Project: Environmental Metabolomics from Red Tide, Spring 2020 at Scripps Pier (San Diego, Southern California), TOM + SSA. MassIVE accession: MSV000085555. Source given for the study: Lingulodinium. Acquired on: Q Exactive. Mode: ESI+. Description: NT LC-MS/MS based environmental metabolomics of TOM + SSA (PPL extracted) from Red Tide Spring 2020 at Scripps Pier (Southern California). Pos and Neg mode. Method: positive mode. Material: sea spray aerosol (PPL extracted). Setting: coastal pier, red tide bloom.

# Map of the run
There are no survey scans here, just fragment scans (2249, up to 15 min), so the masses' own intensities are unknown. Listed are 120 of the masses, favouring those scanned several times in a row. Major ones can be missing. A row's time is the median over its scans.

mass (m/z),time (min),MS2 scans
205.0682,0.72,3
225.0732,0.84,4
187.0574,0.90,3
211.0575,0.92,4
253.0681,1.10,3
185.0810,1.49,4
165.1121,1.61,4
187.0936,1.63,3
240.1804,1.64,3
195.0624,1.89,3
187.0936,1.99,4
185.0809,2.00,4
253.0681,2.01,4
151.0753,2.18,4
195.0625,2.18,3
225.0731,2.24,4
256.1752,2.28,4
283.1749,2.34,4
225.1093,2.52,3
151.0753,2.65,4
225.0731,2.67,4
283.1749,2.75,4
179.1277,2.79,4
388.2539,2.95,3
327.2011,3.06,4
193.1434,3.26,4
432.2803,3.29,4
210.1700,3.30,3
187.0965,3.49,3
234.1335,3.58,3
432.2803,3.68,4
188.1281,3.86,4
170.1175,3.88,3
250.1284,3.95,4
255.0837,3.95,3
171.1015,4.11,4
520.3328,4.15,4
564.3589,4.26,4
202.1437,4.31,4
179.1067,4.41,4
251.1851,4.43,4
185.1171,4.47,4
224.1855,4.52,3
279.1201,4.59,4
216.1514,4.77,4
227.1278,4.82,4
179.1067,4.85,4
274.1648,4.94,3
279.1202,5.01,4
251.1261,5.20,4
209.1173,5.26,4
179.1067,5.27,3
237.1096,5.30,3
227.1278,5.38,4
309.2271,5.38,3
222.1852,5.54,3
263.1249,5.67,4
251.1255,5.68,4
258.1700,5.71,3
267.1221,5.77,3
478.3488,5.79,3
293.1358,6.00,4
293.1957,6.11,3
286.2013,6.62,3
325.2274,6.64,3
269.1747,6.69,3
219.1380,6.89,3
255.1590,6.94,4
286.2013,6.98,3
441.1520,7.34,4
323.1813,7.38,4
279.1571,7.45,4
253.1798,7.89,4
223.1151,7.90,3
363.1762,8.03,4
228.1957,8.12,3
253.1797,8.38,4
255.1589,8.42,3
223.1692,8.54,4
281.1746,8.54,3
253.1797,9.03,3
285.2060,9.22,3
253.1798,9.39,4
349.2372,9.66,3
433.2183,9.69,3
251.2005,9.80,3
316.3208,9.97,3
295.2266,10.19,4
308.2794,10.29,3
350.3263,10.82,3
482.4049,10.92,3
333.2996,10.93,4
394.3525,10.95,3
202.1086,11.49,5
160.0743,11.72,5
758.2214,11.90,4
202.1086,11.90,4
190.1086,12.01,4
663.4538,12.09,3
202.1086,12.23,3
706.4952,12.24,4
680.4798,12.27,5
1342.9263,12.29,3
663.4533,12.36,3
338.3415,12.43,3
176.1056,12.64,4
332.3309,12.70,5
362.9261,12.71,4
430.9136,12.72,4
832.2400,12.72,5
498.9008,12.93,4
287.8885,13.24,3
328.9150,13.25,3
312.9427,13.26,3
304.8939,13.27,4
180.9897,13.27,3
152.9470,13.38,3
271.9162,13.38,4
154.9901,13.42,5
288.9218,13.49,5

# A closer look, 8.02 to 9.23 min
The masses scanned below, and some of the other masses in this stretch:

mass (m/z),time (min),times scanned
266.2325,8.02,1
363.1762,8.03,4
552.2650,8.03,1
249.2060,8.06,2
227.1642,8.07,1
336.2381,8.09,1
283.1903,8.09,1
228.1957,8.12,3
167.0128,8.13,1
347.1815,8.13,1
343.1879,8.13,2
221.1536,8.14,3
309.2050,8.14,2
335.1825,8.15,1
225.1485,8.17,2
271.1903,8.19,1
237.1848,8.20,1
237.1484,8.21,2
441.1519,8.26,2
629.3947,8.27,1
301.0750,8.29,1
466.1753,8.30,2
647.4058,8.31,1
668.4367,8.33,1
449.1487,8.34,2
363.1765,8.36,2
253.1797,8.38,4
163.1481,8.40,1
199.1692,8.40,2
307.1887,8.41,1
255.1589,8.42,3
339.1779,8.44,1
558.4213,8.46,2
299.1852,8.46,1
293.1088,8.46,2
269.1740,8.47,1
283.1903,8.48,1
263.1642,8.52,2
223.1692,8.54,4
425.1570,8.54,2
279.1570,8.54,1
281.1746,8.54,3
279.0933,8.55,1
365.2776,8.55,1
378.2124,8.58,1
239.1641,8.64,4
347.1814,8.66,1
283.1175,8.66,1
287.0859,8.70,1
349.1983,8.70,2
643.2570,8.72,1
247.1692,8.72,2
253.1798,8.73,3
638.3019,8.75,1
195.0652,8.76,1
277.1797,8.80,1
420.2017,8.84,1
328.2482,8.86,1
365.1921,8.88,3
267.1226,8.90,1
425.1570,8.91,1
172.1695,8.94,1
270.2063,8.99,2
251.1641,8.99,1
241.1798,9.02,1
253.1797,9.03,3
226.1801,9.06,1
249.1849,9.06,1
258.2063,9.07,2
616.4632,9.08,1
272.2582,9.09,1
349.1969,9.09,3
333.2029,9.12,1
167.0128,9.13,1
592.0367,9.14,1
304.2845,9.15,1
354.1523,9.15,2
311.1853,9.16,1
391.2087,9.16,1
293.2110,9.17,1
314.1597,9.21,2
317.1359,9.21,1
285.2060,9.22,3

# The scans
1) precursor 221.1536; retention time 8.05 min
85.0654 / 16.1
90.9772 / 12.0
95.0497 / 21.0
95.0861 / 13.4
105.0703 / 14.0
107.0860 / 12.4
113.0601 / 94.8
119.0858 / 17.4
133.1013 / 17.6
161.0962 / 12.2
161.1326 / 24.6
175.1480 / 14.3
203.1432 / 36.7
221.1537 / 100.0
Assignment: Composition C14H21O2+; not identified further.
Peak assignments: 221.1537: precursor; 203.1432: C14H19O+; 175.1480: C13H19+; 161.1326: C12H17+; 161.0962: C11H13O+; 119.0858: C9H11+; 113.0601: C6H9O2+; 107.0860: C8H11+; 105.0703: C8H9+; 95.0861: C7H11+; 95.0497: C6H7O+; 85.0654: C5H9O+

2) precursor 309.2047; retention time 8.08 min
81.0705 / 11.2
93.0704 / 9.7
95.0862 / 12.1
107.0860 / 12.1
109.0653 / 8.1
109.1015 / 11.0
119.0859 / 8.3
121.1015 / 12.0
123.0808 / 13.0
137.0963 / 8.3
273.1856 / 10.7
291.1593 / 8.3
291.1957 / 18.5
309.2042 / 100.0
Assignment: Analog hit: FA 18:2;O3 | [M+H-2H2O]+ | delta +15.9949 | +O. 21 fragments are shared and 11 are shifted. Ion formula C18H29O4+. The scaffold is a hypothesis.
Peak assignments: 309.2042: precursor; 291.1957: C18H27O3+; 273.1856: C18H25O2+; 137.0963: C9H13O+; 119.0859: C9H11+; 109.1015: C8H13+; 109.0653: C7H9O+; 107.0860: C8H11+; 95.0862: C7H11+; 93.0704: C7H9+; 81.0705: C6H9+

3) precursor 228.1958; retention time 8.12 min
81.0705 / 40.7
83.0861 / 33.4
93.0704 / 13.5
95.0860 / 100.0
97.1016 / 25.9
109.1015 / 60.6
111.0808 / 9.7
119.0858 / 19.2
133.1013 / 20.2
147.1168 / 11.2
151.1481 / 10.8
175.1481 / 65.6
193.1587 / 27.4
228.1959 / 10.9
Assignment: Composition C13H26NO2+; not identified further. Class: Fatty Acyls.
Peak assignments: 228.1959: precursor; 193.1587: C13H21O+; 175.1481: C13H19+; 151.1481: C11H19+; 147.1168: C11H15+; 119.0858: C9H11+; 111.0808: C7H11O+; 109.1015: C8H13+; 97.1016: C7H13+; 95.0860: C7H11+; 93.0704: C7H9+; 83.0861: C6H11+; 81.0705: C6H9+

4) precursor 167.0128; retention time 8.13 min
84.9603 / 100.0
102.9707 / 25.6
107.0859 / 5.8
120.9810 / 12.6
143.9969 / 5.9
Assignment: Reads as inorganic or metal-containing ion.

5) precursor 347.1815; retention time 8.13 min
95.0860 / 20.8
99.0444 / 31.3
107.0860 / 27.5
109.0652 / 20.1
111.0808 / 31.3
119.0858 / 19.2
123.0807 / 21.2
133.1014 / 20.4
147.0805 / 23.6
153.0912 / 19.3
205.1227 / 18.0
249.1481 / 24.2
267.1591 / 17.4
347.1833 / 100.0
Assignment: Ion formula probably C18H28NaO5+. This scan alone may not settle the call.
Peak assignments: 347.1833: precursor; 267.1591: C15H23O4+; 249.1481: C15H21O3+; 205.1227: C13H17O2+; 153.0912: C9H13O2+; 147.0805: C10H11O+; 119.0858: C9H11+; 111.0808: C7H11O+; 109.0652: C7H9O+; 107.0860: C8H11+; 99.0444: C5H7O2+; 95.0860: C7H11+

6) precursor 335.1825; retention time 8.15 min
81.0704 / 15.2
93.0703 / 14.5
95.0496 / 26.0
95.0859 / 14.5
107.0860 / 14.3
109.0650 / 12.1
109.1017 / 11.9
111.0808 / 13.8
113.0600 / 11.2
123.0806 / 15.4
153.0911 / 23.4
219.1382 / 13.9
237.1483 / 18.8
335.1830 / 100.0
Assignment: Composition C17H28NaO5+; not identified further. Another ion of the same compound would help confirm this.
Peak assignments: 335.1830: precursor; 237.1483: C14H21O3+; 219.1382: C14H19O2+; 153.0911: C9H13O2+; 113.0600: C6H9O2+; 111.0808: C7H11O+; 109.1017: C8H13+; 109.0650: C7H9O+; 107.0860: C8H11+; 95.0859: C7H11+; 95.0496: C6H7O+; 93.0703: C7H9+; 81.0704: C6H9+

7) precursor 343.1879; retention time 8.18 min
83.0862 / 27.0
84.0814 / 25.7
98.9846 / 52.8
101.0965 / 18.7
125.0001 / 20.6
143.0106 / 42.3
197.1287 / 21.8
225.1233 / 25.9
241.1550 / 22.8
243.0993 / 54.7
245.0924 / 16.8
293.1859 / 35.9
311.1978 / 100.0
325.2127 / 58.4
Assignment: Small ions: 101.0965 C6H13O+, 83.0862 C6H11+. No formula scored well. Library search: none.

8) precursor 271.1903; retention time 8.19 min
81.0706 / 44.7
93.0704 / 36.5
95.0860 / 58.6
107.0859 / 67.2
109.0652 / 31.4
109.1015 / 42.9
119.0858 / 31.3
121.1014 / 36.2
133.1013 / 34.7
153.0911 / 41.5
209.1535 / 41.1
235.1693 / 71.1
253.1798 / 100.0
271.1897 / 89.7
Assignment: A weak lead: FA 15:2;O2, C15H26O4, [M+H]+.
Peak assignments: 271.1897: precursor; 253.1798: C15H25O3+; 235.1693: C15H23O2+; 209.1535: C13H21O2+; 153.0911: C9H13O2+; 119.0858: C9H11+; 109.1015: C8H13+; 109.0652: C7H9O+; 107.0859: C8H11+; 95.0860: C7H11+; 93.0704: C7H9+; 81.0706: C6H9+

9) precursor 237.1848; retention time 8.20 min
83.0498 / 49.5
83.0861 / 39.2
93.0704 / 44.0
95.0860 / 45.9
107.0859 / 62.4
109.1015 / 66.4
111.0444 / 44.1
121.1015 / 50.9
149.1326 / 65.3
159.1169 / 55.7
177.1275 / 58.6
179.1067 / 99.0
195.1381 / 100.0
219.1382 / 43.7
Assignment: Composition C15H25O2+; not identified further.
Peak assignments: 195.1381: C12H19O2+; 179.1067: C11H15O2+; 177.1275: C12H17O+; 159.1169: C12H15+; 149.1326: C11H17+; 111.0444: C6H7O2+; 109.1015: C8H13+; 107.0859: C8H11+; 95.0860: C7H11+; 93.0704: C7H9+; 83.0861: C6H11+; 83.0498: C5H7O+

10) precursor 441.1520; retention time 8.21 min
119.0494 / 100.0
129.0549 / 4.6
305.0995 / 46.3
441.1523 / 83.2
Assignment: Ion C22H26NaO8+, likely [M+Na]+ of C22H26O8; structure open. Class: Benzene and substituted derivatives.
Peak assignments: 441.1523: precursor; 305.0995: C14H18NaO6+; 129.0549: C6H9O3+; 119.0494: C8H7O+

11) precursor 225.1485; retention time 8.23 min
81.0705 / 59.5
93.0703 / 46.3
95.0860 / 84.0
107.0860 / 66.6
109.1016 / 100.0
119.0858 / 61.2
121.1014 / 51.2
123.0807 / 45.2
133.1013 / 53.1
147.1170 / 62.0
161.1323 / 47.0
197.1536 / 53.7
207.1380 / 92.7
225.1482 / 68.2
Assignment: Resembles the [M+H]+ spectrum of Walleminone (C=C1CC(O)C(O)C(C)C(=O)CC2C1CC2(C)C, m/z 253.1798); the precursor differs by -C2H4. 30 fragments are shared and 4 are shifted. Formula C13H20O3, [M+H]+. The link is tentative.
Peak assignments: 225.1482: precursor; 207.1380: C13H19O2+; 161.1323: C12H17+; 147.1170: C11H15+; 119.0858: C9H11+; 109.1016: C8H13+; 107.0860: C8H11+; 95.0860: C7H11+; 93.0703: C7H9+; 81.0705: C6H9+

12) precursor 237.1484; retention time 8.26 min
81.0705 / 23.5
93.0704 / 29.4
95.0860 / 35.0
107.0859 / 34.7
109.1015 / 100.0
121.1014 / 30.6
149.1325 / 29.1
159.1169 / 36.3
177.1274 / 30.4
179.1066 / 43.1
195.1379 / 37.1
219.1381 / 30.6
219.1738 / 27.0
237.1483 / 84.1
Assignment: Composition C14H21O3+; not identified further.
Peak assignments: 237.1483: precursor; 219.1381: C14H19O2+; 195.1379: C12H19O2+; 179.1066: C11H15O2+; 177.1274: C12H17O+; 159.1169: C12H15+; 149.1325: C11H17+; 109.1015: C8H13+; 107.0859: C8H11+; 95.0860: C7H11+; 93.0704: C7H9+; 81.0705: C6H9+

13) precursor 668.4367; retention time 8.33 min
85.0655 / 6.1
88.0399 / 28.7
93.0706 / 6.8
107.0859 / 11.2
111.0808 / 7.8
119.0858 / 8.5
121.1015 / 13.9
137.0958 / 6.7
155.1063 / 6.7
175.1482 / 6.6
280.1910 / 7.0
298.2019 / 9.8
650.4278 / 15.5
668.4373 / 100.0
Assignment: Composition C36H62NO10+; not identified further.
Peak assignments: 668.4373: precursor; 650.4278: C36H60NO9+; 298.2019: C16H28NO4+; 280.1910: C16H26NO3+; 175.1482: C13H19+; 155.1063: C9H15O2+; 137.0958: C9H13O+; 119.0858: C9H11+; 111.0808: C7H11O+; 107.0859: C8H11+; 93.0706: C7H9+; 88.0399: C3H6NO2+; 85.0655: C5H9O+

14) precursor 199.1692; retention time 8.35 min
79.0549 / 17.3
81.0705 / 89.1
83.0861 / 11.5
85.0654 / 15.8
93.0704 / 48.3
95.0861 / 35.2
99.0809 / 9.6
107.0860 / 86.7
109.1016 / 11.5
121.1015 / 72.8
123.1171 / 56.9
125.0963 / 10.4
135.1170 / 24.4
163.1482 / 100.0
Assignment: Ion C12H23O2+, likely [M+H]+ of C12H22O2; structure open.
Peak assignments: 163.1482: C12H19+; 135.1170: C10H15+; 125.0963: C8H13O+; 123.1171: C9H15+; 109.1016: C8H13+; 107.0860: C8H11+; 99.0809: C6H11O+; 95.0861: C7H11+; 93.0704: C7H9+; 85.0654: C5H9O+; 83.0861: C6H11+; 81.0705: C6H9+; 79.0549: C6H7+

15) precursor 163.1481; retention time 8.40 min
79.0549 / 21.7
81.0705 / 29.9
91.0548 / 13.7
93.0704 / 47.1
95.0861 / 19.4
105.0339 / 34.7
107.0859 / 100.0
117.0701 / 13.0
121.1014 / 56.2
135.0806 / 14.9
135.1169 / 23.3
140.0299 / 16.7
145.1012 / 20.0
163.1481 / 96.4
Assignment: Comes out with scan 14, and the two masses fit one molecule, C12H22O2, as [M+H]+ there and [M+H-2H2O]+ here. That would make the ion C12H19+.
Peak assignments: 163.1481: precursor; 135.1169: C10H15+; 107.0859: C8H11+; 95.0861: C7H11+; 93.0704: C7H9+; 91.0548: C7H7+; 81.0705: C6H9+; 79.0549: C6H7+

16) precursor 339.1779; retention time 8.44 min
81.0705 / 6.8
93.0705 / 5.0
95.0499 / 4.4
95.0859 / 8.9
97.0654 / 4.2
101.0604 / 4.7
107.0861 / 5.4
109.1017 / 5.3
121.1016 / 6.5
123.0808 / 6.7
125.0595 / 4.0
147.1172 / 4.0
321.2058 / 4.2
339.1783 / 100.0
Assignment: Composition C16H28NaO6+; not identified further. Another ion of the same compound would help confirm this.
Peak assignments: 339.1783: precursor; 147.1172: C11H15+; 125.0595: C7H9O2+; 109.1017: C8H13+; 107.0861: C8H11+; 101.0604: C5H9O2+; 97.0654: C6H9O+; 95.0859: C7H11+; 95.0499: C6H7O+; 93.0705: C7H9+; 81.0705: C6H9+

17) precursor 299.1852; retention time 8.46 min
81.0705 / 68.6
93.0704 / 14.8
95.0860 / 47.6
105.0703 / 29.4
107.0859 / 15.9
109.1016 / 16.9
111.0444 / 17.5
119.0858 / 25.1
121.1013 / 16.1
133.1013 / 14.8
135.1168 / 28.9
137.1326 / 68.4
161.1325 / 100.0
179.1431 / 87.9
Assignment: Composition C16H27O5+; not identified further.
Peak assignments: 179.1431: C12H19O+; 161.1325: C12H17+; 137.1326: C10H17+; 135.1168: C10H15+; 119.0858: C9H11+; 111.0444: C6H7O2+; 109.1016: C8H13+; 107.0859: C8H11+; 105.0703: C8H9+; 95.0860: C7H11+; 93.0704: C7H9+; 81.0705: C6H9+

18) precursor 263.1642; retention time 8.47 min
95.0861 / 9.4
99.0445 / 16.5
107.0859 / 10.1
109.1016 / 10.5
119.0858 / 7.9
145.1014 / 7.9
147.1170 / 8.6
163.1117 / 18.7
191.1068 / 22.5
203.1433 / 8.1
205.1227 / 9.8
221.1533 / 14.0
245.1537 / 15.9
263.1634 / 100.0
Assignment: Composition C16H23O3+; not identified further.
Peak assignments: 263.1634: precursor; 245.1537: C16H21O2+; 221.1533: C14H21O2+; 205.1227: C13H17O2+; 203.1433: C14H19O+; 191.1068: C12H15O2+; 163.1117: C11H15O+; 147.1170: C11H15+; 145.1014: C11H13+; 119.0858: C9H11+; 109.1016: C8H13+; 107.0859: C8H11+; 99.0445: C5H7O2+; 95.0861: C7H11+

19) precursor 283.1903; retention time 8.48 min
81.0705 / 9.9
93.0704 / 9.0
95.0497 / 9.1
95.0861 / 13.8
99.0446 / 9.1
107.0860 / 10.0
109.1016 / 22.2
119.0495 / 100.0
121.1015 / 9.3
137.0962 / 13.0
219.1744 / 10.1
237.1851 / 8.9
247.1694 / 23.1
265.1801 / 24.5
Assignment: Ion C16H27O4+, likely [M+H]+ of C16H26O4; structure open.
Peak assignments: 265.1801: C16H25O3+; 247.1694: C16H23O2+; 237.1851: C15H25O2+; 219.1744: C15H23O+; 137.0962: C9H13O+; 119.0495: C8H7O+; 109.1016: C8H13+; 107.0860: C8H11+; 99.0446: C5H7O2+; 95.0861: C7H11+; 95.0497: C6H7O+; 93.0704: C7H9+; 81.0705: C6H9+

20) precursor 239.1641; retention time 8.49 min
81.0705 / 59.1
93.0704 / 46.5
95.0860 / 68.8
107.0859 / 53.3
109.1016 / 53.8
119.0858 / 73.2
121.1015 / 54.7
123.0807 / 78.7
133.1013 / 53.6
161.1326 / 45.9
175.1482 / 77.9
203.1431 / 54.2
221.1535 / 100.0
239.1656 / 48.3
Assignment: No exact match. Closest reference: 5-hydroxyculmorin, CC1(C)C(O)CCC2(C)C3C(O)CC2(C)C(O)C31 ([M+H-H2O]+ 237.1849), shifted by +1.9793 (+O -CH2). 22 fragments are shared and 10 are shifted. Ion formula C14H23O3+. The scaffold is a hypothesis.
Peak assignments: 239.1656: precursor; 221.1535: C14H21O2+; 203.1431: C14H19O+; 175.1482: C13H19+; 161.1326: C12H17+; 119.0858: C9H11+; 109.1016: C8H13+; 107.0859: C8H11+; 95.0860: C7H11+; 93.0704: C7H9+; 81.0705: C6H9+

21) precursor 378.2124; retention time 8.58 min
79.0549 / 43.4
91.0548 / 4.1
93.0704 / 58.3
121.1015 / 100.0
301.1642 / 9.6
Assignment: Ion C17H32NO8+, likely [M+NH4]+ of C17H28O8; structure open. Class: Carboxylic acids and derivatives.
Peak assignments: 301.1642: C15H25O6+; 93.0704: C7H9+; 91.0548: C7H7+; 79.0549: C6H7+
Candidates for C17H28O8 [M+NH4]+, with the chance of each: 4,6,8-triacetyloxynonan-2-yl acetate, CC(=O)OC(C)CC(CC(CC(C)OC(C)=O)OC(C)=O)OC(C)=O 21%; [5-acetyloxy-3,3-bis(2-acetyloxyethyl)pentyl] acetate, CC(=O)OCCC(CCOC(C)=O)(CCOC(C)=O)CCOC(C)=O 14%; [(2R,3R,4R,5S)-3,4,5-triacetyloxynonan-2-yl] acetate, CCCCC(OC(C)=O)C(OC(C)=O)C(OC(C)=O)C(C)OC(C)=O 6%; not listed 59%

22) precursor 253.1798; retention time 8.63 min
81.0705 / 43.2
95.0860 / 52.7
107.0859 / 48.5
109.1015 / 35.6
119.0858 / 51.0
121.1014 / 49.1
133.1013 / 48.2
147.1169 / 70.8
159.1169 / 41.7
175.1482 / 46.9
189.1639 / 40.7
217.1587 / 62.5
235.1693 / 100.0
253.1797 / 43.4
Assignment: Ion C15H25O3+, likely [M+H]+ of C15H24O3; structure open.
Peak assignments: 253.1797: precursor; 235.1693: C15H23O2+; 217.1587: C15H21O+; 189.1639: C14H21+; 175.1482: C13H19+; 159.1169: C12H15+; 147.1169: C11H15+; 119.0858: C9H11+; 109.1015: C8H13+; 107.0859: C8H11+; 95.0860: C7H11+; 81.0705: C6H9+
Candidates for C15H24O3 [M+H]+, with the chance of each: 7-methylidene-10-oxo-4-propan-2-ylundec-5-enoic acid, C=C(C=CC(CCC(=O)O)C(C)C)CCC(C)=O 7%; tricinonoic acid, C=C(C=CC(CCC(C)=O)C(C)C)CCC(=O)O 4%; not listed 89%

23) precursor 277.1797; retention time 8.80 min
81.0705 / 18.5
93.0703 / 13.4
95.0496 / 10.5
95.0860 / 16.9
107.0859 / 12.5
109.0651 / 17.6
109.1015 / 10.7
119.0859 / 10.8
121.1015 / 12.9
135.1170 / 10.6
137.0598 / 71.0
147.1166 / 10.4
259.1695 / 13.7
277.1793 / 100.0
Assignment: Composition C17H25O3+; not identified further.
Peak assignments: 277.1793: precursor; 259.1695: C17H23O2+; 147.1166: C11H15+; 137.0598: C8H9O2+; 135.1170: C10H15+; 119.0859: C9H11+; 109.1015: C8H13+; 109.0651: C7H9O+; 107.0859: C8H11+; 95.0860: C7H11+; 95.0496: C6H7O+; 93.0703: C7H9+; 81.0705: C6H9+

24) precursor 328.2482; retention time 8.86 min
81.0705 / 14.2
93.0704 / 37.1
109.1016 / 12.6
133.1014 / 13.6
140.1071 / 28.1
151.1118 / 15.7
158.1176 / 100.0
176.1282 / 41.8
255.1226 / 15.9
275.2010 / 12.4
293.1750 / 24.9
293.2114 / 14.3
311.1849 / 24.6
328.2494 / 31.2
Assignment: [M+H]+ of C18H33NO4; probably CC(C)CC1NC(=O)CCCCCCCC(C)OC(=O)CC1O or a near isomer.
Peak assignments: 328.2494: precursor; 293.2114: C18H29O3+; 275.2010: C18H27O2+; 176.1282: C8H18NO3+; 158.1176: C8H16NO2+; 151.1118: C10H15O+; 140.1071: C8H14NO+; 109.1016: C8H13+; 93.0704: C7H9+; 81.0705: C6H9+

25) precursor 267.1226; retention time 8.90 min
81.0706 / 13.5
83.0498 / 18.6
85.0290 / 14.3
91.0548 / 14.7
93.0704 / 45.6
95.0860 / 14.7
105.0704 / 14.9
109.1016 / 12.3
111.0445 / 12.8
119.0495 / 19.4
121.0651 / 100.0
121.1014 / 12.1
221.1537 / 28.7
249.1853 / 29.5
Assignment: Composition C14H19O5+; not identified further.
Peak assignments: 121.0651: C8H9O+; 119.0495: C8H7O+; 111.0445: C6H7O2+; 109.1016: C8H13+; 105.0704: C8H9+; 95.0860: C7H11+; 93.0704: C7H9+; 91.0548: C7H7+; 85.0290: C4H5O2+; 83.0498: C5H7O+; 81.0706: C6H9+

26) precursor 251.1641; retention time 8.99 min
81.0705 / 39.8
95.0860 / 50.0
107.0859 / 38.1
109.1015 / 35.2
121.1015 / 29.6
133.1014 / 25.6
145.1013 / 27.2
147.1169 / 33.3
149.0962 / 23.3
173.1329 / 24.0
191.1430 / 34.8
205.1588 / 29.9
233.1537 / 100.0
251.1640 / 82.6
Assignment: Composition C15H23O3+; not identified further.
Peak assignments: 251.1640: precursor; 233.1537: C15H21O2+; 205.1588: C14H21O+; 191.1430: C13H19O+; 173.1329: C13H17+; 149.0962: C10H13O+; 147.1169: C11H15+; 145.1013: C11H13+; 109.1015: C8H13+; 107.0859: C8H11+; 95.0860: C7H11+; 81.0705: C6H9+

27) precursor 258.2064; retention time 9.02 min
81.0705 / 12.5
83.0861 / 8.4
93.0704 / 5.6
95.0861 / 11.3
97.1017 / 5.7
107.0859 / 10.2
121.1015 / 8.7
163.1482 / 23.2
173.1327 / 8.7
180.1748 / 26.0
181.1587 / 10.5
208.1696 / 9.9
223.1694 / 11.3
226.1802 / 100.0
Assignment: Composition C14H28NO3+; not identified further. Class: Fatty Acyls.
Peak assignments: 226.1802: C13H24NO2+; 223.1694: C14H23O2+; 208.1696: C13H22NO+; 181.1587: C12H21O+; 180.1748: C12H22N+; 173.1327: C13H17+; 163.1482: C12H19+; 107.0859: C8H11+; 97.1017: C7H13+; 95.0861: C7H11+; 93.0704: C7H9+; 83.0861: C6H11+; 81.0705: C6H9+

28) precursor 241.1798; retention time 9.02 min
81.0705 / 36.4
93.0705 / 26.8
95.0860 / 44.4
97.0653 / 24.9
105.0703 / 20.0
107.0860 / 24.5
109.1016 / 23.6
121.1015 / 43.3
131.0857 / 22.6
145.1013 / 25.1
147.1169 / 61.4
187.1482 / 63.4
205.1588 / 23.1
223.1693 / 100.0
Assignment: A weak lead: FA 14:2;O, C14H24O3, [M+H]+.
Peak assignments: 223.1693: C14H23O2+; 205.1588: C14H21O+; 187.1482: C14H19+; 147.1169: C11H15+; 145.1013: C11H13+; 131.0857: C10H11+; 109.1016: C8H13+; 107.0860: C8H11+; 105.0703: C8H9+; 97.0653: C6H9O+; 95.0860: C7H11+; 93.0705: C7H9+; 81.0705: C6H9+

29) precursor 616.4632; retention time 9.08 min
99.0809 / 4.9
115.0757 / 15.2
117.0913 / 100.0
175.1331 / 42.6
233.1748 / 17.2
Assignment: PPG (10), CC(O)COC(C)COC(C)COC(C)COC(C)COC(C)COC(C)COC(C)COC(C)COC(C)CO or a close isomer (C30H62O11, [M+NH4]+). Class: Organooxygen compounds.
Peak assignments: 233.1748: C12H25O4+; 175.1331: C9H19O3+; 117.0913: C6H13O2+; 115.0757: C6H11O2+; 99.0809: C6H11O+
Candidates for C30H62O11 [M+NH4]+, with the chance of each: PPG (10), CC(O)COC(C)COC(C)COC(C)COC(C)COC(C)COC(C)COC(C)COC(C)COC(C)CO 47%; CC(O)COC(C)COC(C)COC(C)COC(C)COCC(C)OCC(C)OCC(C)OCC(C)OCC(C)O 10%; not listed 43%

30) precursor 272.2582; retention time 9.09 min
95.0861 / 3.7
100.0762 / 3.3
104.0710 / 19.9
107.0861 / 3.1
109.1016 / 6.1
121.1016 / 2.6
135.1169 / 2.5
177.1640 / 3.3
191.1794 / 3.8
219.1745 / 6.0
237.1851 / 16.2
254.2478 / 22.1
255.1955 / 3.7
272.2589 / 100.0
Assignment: Ion C16H34NO2+, likely [M+H]+ of C16H33NO2; structure open.
Peak assignments: 272.2589: precursor; 254.2478: C16H32NO+; 191.1794: C14H23+; 177.1640: C13H21+; 135.1169: C10H15+; 109.1016: C8H13+; 107.0861: C8H11+; 104.0710: C4H10NO2+; 100.0762: C5H10NO+; 95.0861: C7H11+

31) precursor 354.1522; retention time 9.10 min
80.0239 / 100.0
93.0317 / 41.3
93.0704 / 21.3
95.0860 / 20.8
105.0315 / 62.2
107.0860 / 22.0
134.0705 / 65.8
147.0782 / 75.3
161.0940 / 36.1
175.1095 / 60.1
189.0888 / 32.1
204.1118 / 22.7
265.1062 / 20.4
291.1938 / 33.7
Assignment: Ion formula probably C15H25NNaO7+. Another ion of the same compound would help confirm this.
Peak assignments: 189.0888: C10H14NaO2+; 175.1095: C10H16NaO+; 161.0940: C9H14NaO+; 147.0782: C8H12NaO+; 107.0860: C8H11+; 105.0315: C5H6NaO+; 95.0860: C7H11+; 93.0704: C7H9+; 93.0317: C4H6NaO+

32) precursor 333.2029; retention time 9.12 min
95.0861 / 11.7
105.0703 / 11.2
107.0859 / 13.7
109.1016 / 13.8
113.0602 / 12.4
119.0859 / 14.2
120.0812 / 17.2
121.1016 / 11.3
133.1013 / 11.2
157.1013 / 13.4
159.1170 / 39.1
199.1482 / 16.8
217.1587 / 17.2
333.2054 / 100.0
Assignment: Small ions: 120.0812 C8H10N+, 119.0859 C9H11+, 113.0602 C6H9O2+, 109.1016 C8H13+, 107.0859 C8H11+, 105.0703 C8H9+, 95.0861 C7H11+. No formula scored well. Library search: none.

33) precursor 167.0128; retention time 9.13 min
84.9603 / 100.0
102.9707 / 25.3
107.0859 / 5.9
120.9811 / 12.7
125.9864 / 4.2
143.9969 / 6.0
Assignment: Reads as inorganic or metal-containing ion.

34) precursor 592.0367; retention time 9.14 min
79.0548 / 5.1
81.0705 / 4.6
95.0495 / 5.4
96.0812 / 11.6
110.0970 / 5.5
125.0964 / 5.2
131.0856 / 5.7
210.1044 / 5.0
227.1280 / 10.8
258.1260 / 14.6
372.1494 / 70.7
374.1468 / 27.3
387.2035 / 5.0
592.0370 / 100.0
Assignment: Small ions: 131.0856 C10H11+, 125.0964 C8H13O+, 110.0970 C7H12N+, 96.0812 C6H10N+, 95.0495 C6H7O+, 81.0705 C6H9+, 79.0548 C6H7+. No formula scored well. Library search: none.

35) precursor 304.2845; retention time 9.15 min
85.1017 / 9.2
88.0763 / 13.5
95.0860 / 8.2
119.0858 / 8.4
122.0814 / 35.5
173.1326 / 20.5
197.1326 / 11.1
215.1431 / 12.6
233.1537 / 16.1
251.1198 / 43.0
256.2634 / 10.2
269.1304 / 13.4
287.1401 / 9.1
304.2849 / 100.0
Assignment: Ion formula probably C17H38NO3+.

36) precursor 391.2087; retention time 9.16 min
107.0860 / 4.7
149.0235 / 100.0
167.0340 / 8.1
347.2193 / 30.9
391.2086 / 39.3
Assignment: Ion formula probably C20H32NaO6+. This scan alone may not settle the call.
Peak assignments: 391.2086: precursor; 347.2193: C19H32NaO4+; 167.0340: C8H7O4+; 149.0235: C8H5O3+; 107.0860: C8H11+

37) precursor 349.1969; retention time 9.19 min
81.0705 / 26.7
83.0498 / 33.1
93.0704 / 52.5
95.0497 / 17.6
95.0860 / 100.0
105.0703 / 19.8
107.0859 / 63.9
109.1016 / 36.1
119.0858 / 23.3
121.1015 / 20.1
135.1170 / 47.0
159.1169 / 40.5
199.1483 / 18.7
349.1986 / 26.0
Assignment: Small ions: 159.1169 C12H15+, 135.1170 C10H15+, 119.0858 C9H11+, 109.1016 C8H13+, 107.0859 C8H11+, 105.0703 C8H9+, 95.0860 C7H11+, 95.0497 C6H7O+, 93.0704 C7H9+, 83.0498 C5H7O+, 81.0705 C6H9+. No formula scored well. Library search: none.

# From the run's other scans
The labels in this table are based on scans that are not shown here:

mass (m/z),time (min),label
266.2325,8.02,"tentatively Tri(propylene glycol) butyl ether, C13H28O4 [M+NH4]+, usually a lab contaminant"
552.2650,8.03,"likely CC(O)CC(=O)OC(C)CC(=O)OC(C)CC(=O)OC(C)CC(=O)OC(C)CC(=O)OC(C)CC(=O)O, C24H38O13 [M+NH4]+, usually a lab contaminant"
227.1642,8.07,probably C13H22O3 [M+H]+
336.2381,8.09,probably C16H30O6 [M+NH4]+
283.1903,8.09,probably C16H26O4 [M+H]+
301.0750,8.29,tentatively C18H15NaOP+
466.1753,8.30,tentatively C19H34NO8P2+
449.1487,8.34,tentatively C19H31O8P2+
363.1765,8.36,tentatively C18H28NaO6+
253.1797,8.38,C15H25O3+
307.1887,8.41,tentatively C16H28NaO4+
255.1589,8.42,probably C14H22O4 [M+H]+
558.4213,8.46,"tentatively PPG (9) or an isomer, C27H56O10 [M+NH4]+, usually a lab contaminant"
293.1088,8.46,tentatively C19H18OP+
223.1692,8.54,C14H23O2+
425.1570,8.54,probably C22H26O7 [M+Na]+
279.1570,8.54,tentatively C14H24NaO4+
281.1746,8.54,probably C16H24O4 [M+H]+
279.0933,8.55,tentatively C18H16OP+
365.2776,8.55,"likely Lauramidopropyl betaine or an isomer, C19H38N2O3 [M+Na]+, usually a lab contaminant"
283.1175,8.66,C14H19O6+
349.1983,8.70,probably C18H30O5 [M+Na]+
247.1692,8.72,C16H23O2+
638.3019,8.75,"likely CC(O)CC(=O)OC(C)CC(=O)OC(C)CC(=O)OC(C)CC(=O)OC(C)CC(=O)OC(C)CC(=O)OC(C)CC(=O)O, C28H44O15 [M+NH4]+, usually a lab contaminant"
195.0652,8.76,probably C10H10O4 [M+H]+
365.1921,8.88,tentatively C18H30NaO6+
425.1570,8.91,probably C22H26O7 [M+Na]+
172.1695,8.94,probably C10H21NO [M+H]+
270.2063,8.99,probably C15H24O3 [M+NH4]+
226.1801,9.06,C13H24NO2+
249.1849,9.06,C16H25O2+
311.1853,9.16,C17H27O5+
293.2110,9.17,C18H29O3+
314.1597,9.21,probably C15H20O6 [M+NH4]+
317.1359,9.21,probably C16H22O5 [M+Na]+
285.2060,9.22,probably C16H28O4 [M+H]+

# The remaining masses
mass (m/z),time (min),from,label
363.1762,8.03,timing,probably [M+2Na-H]+ of the molecule that gives 336.2381 (C16H30O6)
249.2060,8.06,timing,"probably [M+H]+ of the molecule that gives 266.2325 (tentatively Tri(propylene glycol) butyl ether), usually a lab contaminant"
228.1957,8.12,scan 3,C13H26NO2+
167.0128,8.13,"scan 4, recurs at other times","probably an inorganic or metal-containing ion (perhaps background, or a peak's tail)"
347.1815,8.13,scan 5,tentatively C18H28NaO5+
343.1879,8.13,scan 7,no label
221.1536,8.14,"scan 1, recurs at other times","C14H21O2+ (perhaps background, or a peak's tail)"
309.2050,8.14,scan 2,C18H29O4+
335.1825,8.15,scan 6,probably C17H28NaO5+
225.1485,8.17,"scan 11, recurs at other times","probably C13H20O3 [M+H]+ (perhaps background, or a peak's tail)"
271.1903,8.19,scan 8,"tentatively FA 15:2;O2, C15H26O4 [M+H]+"
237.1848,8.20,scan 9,C15H25O2+
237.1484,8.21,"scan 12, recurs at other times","C14H21O3+ (perhaps background, or a peak's tail)"
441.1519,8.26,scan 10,probably C22H26O8 [M+Na]+
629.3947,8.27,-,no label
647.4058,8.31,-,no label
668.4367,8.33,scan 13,C36H62NO10+
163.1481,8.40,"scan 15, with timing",probably [M+H-2H2O]+ of the molecule that gives 199.1692 (C12H22O2)
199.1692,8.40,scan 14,probably C12H22O2 [M+H]+
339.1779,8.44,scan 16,probably C16H28NaO6+
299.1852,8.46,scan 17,C16H27O5+
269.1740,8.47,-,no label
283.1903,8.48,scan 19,probably C16H26O4 [M+H]+
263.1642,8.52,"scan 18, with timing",probably [M+H-H2O]+ of the molecule that gives 281.1746 (C16H24O4)
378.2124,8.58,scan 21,probably C17H28O8 [M+NH4]+
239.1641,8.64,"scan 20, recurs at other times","C14H23O3+ (perhaps background, or a peak's tail)"
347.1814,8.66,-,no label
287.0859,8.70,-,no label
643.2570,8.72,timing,"probably [M+Na]+ of the molecule that gives 638.3019 (C28H44O15), usually a lab contaminant"
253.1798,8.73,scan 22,probably C15H24O3 [M+H]+
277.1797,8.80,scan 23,C17H25O3+
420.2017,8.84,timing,probably [M+NH4]+ of the molecule that gives 425.1570 (C22H26O7)
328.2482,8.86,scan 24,"likely CC(C)CC1NC(=O)CCCCCCCC(C)OC(=O)CC1O or an isomer, C18H33NO4 [M+H]+"
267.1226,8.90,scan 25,C14H19O5+
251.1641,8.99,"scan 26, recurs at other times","C15H23O3+ (perhaps background, or a peak's tail)"
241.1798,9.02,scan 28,"tentatively FA 14:2;O, C14H24O3 [M+H]+"
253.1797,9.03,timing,probably [M+H]+ of the molecule that gives 270.2063 (C15H24O3)
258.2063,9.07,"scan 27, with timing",probably [M+NH4]+ of the molecule that gives 241.1798 (tentatively FA 14:2;O)
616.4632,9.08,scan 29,"PPG (10) or an isomer, C30H62O11 [M+NH4]+, usually a lab contaminant"
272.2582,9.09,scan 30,probably C16H33NO2 [M+H]+
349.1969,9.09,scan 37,no label
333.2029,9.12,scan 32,no label
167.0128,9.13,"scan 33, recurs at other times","probably an inorganic or metal-containing ion (perhaps background, or a peak's tail)"
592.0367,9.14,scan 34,no label
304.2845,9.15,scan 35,tentatively C17H38NO3+
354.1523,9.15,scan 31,tentatively C15H25NNaO7+
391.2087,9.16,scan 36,tentatively C20H32NaO6+

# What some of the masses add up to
- At 8.02 min, 2 masses probably come from one molecule, tentatively Tri(propylene glycol) butyl ether (C13H28O4), usually a lab contaminant: 266.2325 [M+NH4]+ and 249.2060 [M+H]+.
- At 8.09 min, 2 masses probably come from one molecule, C16H30O6: 336.2381 [M+NH4]+ and 363.1762 [M+2Na-H]+.
- At 8.40 min, 2 masses probably come from one molecule, C12H22O2: 199.1692 [M+H]+ and 163.1481 [M+H-2H2O]+.
- At 8.54 min, 2 masses probably come from one molecule, C16H24O4: 281.1746 [M+H]+ and 263.1642 [M+H-H2O]+.
- At 8.75 min, 2 masses probably come from one molecule, likely CC(O)CC(=O)OC(C)CC(=O)OC(C)CC(=O)OC(C)CC(=O)OC(C)CC(=O)OC(C)CC(=O)OC(C)CC(=O)O (C28H44O15), usually a lab contaminant: 638.3019 [M+NH4]+ and 643.2570 [M+Na]+.
- At 8.91 min, 2 masses probably come from one molecule, C22H26O7: 425.1570 [M+Na]+ and 420.2017 [M+NH4]+.
- At 8.99 min, 2 masses probably come from one molecule, C15H24O3: 270.2063 [M+NH4]+ and 253.1797 [M+H]+.
- At 9.02 min, 2 masses probably come from one molecule, tentatively FA 14:2;O (C14H24O3): 241.1798 [M+H]+ and 258.2063 [M+NH4]+.